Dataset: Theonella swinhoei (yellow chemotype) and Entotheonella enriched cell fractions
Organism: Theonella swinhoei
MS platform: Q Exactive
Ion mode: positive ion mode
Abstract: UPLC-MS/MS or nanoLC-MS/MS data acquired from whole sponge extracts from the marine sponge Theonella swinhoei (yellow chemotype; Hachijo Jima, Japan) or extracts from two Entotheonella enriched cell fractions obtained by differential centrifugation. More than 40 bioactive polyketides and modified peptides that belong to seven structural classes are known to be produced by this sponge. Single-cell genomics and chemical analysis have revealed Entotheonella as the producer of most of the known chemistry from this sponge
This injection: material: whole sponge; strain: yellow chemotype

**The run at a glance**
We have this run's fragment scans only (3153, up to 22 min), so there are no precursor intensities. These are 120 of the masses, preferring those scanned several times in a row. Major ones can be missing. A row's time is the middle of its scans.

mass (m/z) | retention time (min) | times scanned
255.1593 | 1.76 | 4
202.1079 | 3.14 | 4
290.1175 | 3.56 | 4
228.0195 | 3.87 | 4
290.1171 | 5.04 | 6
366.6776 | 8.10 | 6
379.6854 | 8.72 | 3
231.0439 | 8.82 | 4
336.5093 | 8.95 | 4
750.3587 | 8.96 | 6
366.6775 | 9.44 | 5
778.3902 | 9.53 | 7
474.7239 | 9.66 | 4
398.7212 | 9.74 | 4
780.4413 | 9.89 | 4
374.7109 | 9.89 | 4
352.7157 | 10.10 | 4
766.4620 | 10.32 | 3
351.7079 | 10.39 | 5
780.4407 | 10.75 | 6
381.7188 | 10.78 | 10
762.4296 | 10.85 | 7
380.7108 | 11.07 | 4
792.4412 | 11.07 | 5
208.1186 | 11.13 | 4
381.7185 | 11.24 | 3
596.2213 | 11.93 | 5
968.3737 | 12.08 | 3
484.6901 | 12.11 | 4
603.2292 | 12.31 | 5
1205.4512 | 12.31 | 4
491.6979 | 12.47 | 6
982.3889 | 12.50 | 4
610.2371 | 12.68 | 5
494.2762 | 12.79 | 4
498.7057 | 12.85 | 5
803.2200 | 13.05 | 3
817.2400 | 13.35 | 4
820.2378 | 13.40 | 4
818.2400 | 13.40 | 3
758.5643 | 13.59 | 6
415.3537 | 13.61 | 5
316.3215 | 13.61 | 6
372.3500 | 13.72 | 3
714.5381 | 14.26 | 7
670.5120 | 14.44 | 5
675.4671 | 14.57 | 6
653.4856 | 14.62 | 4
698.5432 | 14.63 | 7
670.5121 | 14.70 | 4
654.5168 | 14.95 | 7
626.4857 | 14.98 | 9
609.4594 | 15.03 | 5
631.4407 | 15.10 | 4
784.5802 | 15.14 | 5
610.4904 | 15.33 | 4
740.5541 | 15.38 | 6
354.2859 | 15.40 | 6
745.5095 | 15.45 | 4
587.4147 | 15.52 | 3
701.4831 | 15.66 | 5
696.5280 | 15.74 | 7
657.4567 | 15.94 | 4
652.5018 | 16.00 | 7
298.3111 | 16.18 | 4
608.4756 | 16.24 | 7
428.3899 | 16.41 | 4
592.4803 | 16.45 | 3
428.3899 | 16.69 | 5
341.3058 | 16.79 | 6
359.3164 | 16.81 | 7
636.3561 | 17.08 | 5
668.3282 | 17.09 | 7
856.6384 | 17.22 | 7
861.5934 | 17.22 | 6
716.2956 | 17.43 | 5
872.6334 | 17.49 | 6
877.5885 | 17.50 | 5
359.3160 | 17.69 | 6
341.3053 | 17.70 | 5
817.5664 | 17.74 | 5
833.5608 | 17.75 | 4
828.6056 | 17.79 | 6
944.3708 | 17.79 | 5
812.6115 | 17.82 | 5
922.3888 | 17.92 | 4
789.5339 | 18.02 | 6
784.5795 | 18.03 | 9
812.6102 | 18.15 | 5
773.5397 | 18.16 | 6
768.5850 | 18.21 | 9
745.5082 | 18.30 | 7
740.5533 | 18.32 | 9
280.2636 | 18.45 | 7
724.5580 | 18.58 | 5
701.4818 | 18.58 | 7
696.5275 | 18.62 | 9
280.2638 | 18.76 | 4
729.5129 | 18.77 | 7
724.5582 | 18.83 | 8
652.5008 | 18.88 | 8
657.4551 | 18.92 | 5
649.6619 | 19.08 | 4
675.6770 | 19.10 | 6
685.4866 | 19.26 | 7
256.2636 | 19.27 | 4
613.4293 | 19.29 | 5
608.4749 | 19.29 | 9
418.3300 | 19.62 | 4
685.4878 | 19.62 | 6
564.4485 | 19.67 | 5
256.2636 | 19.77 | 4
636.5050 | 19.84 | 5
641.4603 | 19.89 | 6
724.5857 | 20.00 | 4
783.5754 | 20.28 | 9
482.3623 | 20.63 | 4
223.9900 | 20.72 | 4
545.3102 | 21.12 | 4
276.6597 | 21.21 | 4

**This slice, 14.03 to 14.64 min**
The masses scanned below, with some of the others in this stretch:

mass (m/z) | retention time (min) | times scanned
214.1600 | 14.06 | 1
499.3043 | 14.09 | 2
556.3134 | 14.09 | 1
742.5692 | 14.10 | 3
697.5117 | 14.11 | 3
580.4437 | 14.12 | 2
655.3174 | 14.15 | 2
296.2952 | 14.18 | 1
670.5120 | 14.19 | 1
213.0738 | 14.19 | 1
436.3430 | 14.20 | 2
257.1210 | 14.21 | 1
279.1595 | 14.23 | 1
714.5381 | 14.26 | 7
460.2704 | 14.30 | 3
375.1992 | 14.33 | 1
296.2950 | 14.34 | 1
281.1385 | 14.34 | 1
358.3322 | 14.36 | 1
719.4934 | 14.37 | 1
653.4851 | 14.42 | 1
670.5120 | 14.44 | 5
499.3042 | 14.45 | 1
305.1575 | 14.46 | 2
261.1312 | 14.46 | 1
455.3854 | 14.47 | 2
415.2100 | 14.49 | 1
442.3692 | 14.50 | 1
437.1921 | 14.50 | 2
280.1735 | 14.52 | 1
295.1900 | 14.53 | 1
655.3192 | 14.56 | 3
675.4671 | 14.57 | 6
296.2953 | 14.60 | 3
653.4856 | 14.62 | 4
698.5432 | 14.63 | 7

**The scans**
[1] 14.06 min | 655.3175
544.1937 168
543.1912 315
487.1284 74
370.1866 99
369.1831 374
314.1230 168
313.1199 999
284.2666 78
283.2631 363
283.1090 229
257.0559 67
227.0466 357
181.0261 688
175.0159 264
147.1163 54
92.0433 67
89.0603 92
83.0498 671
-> Small ions: 89.0603 C4H9O2+, 83.0498 C5H7O+.

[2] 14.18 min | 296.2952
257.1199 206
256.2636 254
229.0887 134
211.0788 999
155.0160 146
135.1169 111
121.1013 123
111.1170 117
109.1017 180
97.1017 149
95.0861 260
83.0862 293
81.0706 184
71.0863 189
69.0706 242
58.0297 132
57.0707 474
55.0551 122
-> Assigned ions: 256.2636 C16H34NO+, 95.0861 C7H11+, 83.0862 C6H11+, 71.0863 C5H11+, 69.0706 C5H9+, 57.0707 C4H9+. Ion formula probably C19H38NO+.

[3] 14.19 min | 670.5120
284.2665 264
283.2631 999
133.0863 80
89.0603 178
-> Fragments: 283.2631 C18H35O2+, 133.0863 C6H13O3+, 89.0603 C4H9O2+. [M+NH4]+ of C34H68O11; probably CCCCCCCCCCCCCCCC(=O)OCCOCCOCCOCCOCCOCCOCCOCCOCCO or a near isomer.

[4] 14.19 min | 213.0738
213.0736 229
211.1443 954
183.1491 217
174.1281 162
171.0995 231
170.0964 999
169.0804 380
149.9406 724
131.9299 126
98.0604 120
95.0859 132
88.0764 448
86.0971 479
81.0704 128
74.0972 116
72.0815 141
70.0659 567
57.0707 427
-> Small ions: 81.0704 C6H9+, 70.0659 C4H8N+, 57.0707 C4H9+. Often a marker: 70.0659 (proline immonium); isomers are possible.

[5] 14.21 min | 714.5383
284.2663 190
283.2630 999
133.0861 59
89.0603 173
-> Peaks explained: 283.2630 C18H35O2+, 133.0861 C6H13O3+, 89.0603 C4H9O2+. [M+NH4]+ of C36H72O12; probably CCCCCCCCCCCCCCCC(=O)OCCOCCOCCOCCOCCOCCOCCOCCOCCOCCO or a near isomer. Likely class: Fatty Acyls.

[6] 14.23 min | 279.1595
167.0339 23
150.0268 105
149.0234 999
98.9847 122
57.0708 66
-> Assigned product ions: 149.0234 C8H5O3+, 57.0708 C4H9+. Likely formula C16H22O4 ([M+H]+, ion C16H23O4+).

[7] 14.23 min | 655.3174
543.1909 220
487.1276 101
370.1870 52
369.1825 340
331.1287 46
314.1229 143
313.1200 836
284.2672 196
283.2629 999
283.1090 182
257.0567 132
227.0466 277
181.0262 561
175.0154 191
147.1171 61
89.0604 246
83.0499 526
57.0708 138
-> Small ions: 147.1171 C11H15+, 89.0604 C4H9O2+, 83.0499 C5H7O+. Often a marker: 89.0604 (polyethylene glycol unit); isomers are possible.

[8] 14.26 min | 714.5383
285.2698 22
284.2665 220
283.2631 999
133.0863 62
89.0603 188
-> Assigned ions: 283.2631 C18H35O2+, 133.0863 C6H13O3+, 89.0603 C4H9O2+. [M+NH4]+ of C36H72O12; probably CCCCCCCCCCCCCCCC(=O)OCCOCCOCCOCCOCCOCCOCCOCCOCCOCCO or a near isomer. Likely class: Fatty Acyls.

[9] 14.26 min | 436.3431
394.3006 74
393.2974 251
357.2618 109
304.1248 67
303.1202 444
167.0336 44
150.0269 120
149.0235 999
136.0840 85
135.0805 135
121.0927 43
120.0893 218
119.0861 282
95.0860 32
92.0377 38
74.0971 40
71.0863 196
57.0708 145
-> Fragments: 149.0235 C8H5O3+, 119.0861 C9H11+, 71.0863 C5H11+. Likely formula C26H42O4 ([M+NH4]+, ion C26H46NO4+). Likely class: Benzene and substituted derivatives.
Chance of each structure for C26H42O4 [M+NH4]+:
- Dinonyl phthalate, CCCCCCCCCOC(=O)c1ccccc1C(=O)OCCCCCCCCC (10%)
- other (90%)

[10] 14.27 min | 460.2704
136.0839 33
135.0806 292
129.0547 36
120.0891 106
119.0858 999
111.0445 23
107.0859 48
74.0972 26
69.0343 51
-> Small ions: 119.0858 C9H11+, 69.0343 C4H5O+. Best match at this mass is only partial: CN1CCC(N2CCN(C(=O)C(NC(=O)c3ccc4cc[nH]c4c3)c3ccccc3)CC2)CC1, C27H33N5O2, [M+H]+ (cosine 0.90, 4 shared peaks).

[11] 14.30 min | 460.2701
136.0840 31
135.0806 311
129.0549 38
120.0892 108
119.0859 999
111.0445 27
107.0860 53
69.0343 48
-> Small ions: 135.0806 C9H11O+, 119.0859 C9H11+, 107.0860 C8H11+. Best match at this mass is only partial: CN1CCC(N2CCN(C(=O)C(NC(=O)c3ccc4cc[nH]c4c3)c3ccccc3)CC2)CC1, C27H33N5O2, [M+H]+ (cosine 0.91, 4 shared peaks).

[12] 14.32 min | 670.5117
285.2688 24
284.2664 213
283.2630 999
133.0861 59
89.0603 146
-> Fragments: 283.2630 C18H35O2+, 133.0861 C6H13O3+, 89.0603 C4H9O2+. [M+NH4]+ of C34H68O11; probably CCCCCCCCCCCCCCCC(=O)OCCOCCOCCOCCOCCOCCOCCOCCOCCO or a near isomer.

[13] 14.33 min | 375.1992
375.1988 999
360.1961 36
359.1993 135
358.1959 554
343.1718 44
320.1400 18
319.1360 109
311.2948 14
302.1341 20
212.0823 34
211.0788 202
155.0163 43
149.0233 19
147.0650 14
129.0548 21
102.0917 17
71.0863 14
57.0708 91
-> Precursor loses C4H8 to 319.1360. Assigned ions: 319.1360 C18H23O3S+, 211.0788 C11H15O2S+, 155.0163 C7H7O2S+, 57.0708 C4H9+. Likely formula C22H30O3S ([M+H]+, ion C22H31O3S+).
Chance of each structure for C22H30O3S [M+H]+:
- Cc1cc(O)c(C(C)(C)C)cc1S(=O)c1cc(C(C)(C)C)c(O)cc1C (19%)
- Cc1cc(S(=O)c2cc(C)c(O)c(C(C)(C)C)c2)cc(C(C)(C)C)c1O (18%)
- other (63%)

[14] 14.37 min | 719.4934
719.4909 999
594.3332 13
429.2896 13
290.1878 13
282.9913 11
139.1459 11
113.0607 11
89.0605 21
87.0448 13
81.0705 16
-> Tentatively CCCCCCCCCCCCCCCC(=O)OCCOCCOCCOCCOCCOCCOCCOCCOCCOCCO or a related isomer (C36H72O12, [M+Na]+). This ion alone may not settle the call.

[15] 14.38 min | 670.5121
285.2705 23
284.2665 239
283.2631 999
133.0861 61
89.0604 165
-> Fragments: 283.2631 C18H35O2+, 133.0861 C6H13O3+, 89.0604 C4H9O2+. [M+NH4]+ of C34H68O11; probably CCCCCCCCCCCCCCCC(=O)OCCOCCOCCOCCOCCOCCOCCOCCOCCO or a near isomer.

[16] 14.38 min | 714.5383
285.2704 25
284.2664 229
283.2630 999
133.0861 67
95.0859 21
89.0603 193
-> Fragments: 283.2630 C18H35O2+, 133.0861 C6H13O3+, 89.0603 C4H9O2+. [M+NH4]+ of C36H72O12; probably CCCCCCCCCCCCCCCC(=O)OCCOCCOCCOCCOCCOCCOCCOCCOCCOCCO or a near isomer. Likely class: Fatty Acyls.

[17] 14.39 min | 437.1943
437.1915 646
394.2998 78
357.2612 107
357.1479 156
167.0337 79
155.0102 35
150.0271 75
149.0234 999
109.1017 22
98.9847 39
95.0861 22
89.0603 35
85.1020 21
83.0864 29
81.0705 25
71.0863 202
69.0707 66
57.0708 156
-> Small ions: 71.0863 C5H11+, 69.0707 C5H9+.

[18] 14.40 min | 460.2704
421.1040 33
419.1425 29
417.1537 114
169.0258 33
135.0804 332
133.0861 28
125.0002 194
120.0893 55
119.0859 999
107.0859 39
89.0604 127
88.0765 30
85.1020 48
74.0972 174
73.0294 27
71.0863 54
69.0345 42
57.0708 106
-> Small ions: 119.0859 C9H11+, 89.0604 C4H9O2+, 74.0972 C4H12N+, 71.0863 C5H11+. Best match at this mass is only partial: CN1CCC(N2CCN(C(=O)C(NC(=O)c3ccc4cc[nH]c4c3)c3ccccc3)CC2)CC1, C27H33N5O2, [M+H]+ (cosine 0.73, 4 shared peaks).

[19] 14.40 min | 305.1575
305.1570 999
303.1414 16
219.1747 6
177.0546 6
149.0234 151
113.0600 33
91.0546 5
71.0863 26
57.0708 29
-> Tentative formulas, best first: C12H26NaO7+, score 0.60. Top candidate: [M+Na]+ of C12H26O7. If C12H26NaO7+: fragment formulas: 113.0600 C6H9O2+, 57.0708 C4H9+.

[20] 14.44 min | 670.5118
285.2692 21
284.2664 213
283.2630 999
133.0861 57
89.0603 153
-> Fragment formulas: 283.2630 C18H35O2+, 133.0861 C6H13O3+, 89.0603 C4H9O2+. [M+NH4]+ of C34H68O11; probably CCCCCCCCCCCCCCCC(=O)OCCOCCOCCOCCOCCOCCOCCOCCOCCO or a near isomer. Likely class: Fatty Acyls.

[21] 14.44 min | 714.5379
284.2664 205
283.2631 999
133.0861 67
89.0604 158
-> [M+NH4]+ of C36H72O12; probably CCCCCCCCCCCCCCCC(=O)OCCOCCOCCOCCOCCOCCOCCOCCOCCOCCO or a near isomer.

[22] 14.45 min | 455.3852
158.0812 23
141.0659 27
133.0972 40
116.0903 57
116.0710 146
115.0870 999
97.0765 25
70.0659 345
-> Fragment formulas: 158.0812 C7H12NO3+, 133.0972 C5H13N2O2+, 116.0710 C5H10NO2+, 115.0870 C5H11N2O+, 97.0765 C5H9N2+, 70.0659 C4H8N+. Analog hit: Ornithine-C20:0 | CCCCCCCCCCCCCCCCCCCC(=O)NC(CCCN)C(=O)O | [M+H]+ | delta +27.9949 | +CO. So [M+H]+ of C26H50N2O4. Treat the relationship as a lead only.

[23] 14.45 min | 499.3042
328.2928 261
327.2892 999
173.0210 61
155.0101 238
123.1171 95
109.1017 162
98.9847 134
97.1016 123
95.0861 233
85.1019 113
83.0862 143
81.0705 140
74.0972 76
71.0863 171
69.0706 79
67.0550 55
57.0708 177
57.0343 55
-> Fragments: 327.2892 C20H39O3+, 155.0101 C3H8O5P+. Tentatively the lipid LPG 17:0 (C23H47O9P, [M+H]+).

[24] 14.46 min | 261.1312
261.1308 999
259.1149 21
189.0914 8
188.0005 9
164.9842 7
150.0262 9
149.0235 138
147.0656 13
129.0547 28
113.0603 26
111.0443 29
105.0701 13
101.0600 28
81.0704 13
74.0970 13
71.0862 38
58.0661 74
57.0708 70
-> Small ions: 105.0701 C8H9+, 81.0704 C6H9+, 74.0970 C4H12N+, 71.0862 C5H11+.

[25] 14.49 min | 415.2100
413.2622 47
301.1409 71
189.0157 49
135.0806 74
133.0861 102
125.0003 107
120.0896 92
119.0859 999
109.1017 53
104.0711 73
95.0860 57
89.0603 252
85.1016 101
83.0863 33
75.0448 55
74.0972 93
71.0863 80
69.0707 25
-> Assigned ions: 119.0859 C9H11+, 85.1016 C6H13+, 71.0863 C5H11+. Ion formula probably C22H32NaO6+.

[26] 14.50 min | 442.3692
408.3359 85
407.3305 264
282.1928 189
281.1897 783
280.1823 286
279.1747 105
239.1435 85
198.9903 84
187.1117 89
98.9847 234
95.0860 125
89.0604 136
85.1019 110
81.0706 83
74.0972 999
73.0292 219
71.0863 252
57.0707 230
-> Assigned ions: 74.0972 C4H12N+, 71.0863 C5H11+. Ion formula probably C29H48NO2+.

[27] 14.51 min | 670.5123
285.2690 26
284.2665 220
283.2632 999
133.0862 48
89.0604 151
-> [M+NH4]+ of C34H68O11; probably CCCCCCCCCCCCCCCC(=O)OCCOCCOCCOCCOCCOCCOCCOCCOCCO or a near isomer. Likely class: Fatty Acyls.

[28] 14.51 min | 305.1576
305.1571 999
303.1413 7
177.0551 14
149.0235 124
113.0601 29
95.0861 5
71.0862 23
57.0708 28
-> Tentative formulas, best first: C12H26NaO7+, score 0.53. Top candidate: [M+Na]+ of C12H26O7. If C12H26NaO7+: peaks explained: 113.0601 C6H9O2+, 95.0861 C7H11+, 71.0862 C5H11+, 57.0708 C4H9+.

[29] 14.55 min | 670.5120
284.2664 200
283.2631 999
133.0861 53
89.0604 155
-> Assigned product ions: 283.2631 C18H35O2+, 133.0861 C6H13O3+, 89.0604 C4H9O2+. [M+NH4]+ of C34H68O11; probably CCCCCCCCCCCCCCCC(=O)OCCOCCOCCOCCOCCOCCOCCOCCOCCO or a near isomer.

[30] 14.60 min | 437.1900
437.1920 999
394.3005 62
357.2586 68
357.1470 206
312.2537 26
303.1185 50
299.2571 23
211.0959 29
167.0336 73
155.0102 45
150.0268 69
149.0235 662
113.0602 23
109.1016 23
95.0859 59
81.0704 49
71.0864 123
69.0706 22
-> Small ions: 95.0859 C7H11+, 81.0704 C6H9+, 71.0864 C5H11+.

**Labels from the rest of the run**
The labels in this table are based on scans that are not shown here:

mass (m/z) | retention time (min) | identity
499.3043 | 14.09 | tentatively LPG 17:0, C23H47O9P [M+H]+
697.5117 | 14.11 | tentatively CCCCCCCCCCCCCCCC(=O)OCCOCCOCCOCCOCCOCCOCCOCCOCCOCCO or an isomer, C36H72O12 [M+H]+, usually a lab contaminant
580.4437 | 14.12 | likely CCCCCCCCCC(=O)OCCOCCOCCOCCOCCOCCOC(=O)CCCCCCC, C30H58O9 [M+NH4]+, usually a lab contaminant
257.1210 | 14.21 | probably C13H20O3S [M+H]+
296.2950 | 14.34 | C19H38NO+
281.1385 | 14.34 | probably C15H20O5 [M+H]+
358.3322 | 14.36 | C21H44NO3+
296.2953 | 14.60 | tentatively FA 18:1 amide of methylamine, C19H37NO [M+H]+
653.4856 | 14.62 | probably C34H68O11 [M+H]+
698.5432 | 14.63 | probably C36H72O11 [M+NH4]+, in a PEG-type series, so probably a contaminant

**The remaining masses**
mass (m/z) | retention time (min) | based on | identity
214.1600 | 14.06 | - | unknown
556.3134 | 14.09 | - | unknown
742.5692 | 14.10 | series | likely a PEG-type polymer or detergent, in a series 44.026 Da apart in neutral mass
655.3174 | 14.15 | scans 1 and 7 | unknown
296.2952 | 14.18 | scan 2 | tentatively C19H38NO+
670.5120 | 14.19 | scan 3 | likely CCCCCCCCCCCCCCCC(=O)OCCOCCOCCOCCOCCOCCOCCOCCOCCO or an isomer, C34H68O11 [M+NH4]+, usually a lab contaminant
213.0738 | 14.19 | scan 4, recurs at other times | unknown (perhaps background, or a peak's tail)
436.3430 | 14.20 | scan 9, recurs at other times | probably C26H42O4 [M+NH4]+ (perhaps background, or a peak's tail)
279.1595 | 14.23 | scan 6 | probably C16H22O4 [M+H]+
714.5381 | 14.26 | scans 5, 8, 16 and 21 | likely CCCCCCCCCCCCCCCC(=O)OCCOCCOCCOCCOCCOCCOCCOCCOCCOCCO or an isomer, C36H72O12 [M+NH4]+, usually a lab contaminant
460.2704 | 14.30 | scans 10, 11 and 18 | unknown
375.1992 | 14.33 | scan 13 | probably C22H30O3S [M+H]+
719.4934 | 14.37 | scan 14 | tentatively CCCCCCCCCCCCCCCC(=O)OCCOCCOCCOCCOCCOCCOCCOCCOCCOCCO or an isomer, C36H72O12 [M+Na]+, usually a lab contaminant
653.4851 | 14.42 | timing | probably [M+H]+ of the molecule that gives 670.5120 (C34H68O11), usually a lab contaminant
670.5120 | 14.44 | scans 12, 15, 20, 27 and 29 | likely CCCCCCCCCCCCCCCC(=O)OCCOCCOCCOCCOCCOCCOCCOCCOCCO or an isomer, C34H68O11 [M+NH4]+, usually a lab contaminant
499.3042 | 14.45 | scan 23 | tentatively LPG 17:0, C23H47O9P [M+H]+
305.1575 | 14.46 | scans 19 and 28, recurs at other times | unknown (perhaps background, or a peak's tail)
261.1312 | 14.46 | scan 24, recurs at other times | unknown (perhaps background, or a peak's tail)
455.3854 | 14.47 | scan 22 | probably C26H50N2O4 [M+H]+
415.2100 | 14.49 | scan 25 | tentatively C22H32NaO6+
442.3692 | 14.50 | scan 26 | tentatively C29H48NO2+
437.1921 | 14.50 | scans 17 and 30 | unknown
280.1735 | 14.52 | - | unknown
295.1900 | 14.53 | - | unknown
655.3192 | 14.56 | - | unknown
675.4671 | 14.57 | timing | probably [M+Na]+ of the molecule that gives 653.4856 (C34H68O11)

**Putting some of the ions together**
- At 14.44 min, 2 masses probably come from one molecule, likely CCCCCCCCCCCCCCCC(=O)OCCOCCOCCOCCOCCOCCOCCOCCOCCO or an isomer (C34H68O11), usually a lab contaminant: 670.5120 [M+NH4]+ and 653.4851 [M+H]+.
- At 14.62 min, 2 masses probably come from one molecule, C34H68O11: 653.4856 [M+H]+ and 675.4671 [M+Na]+.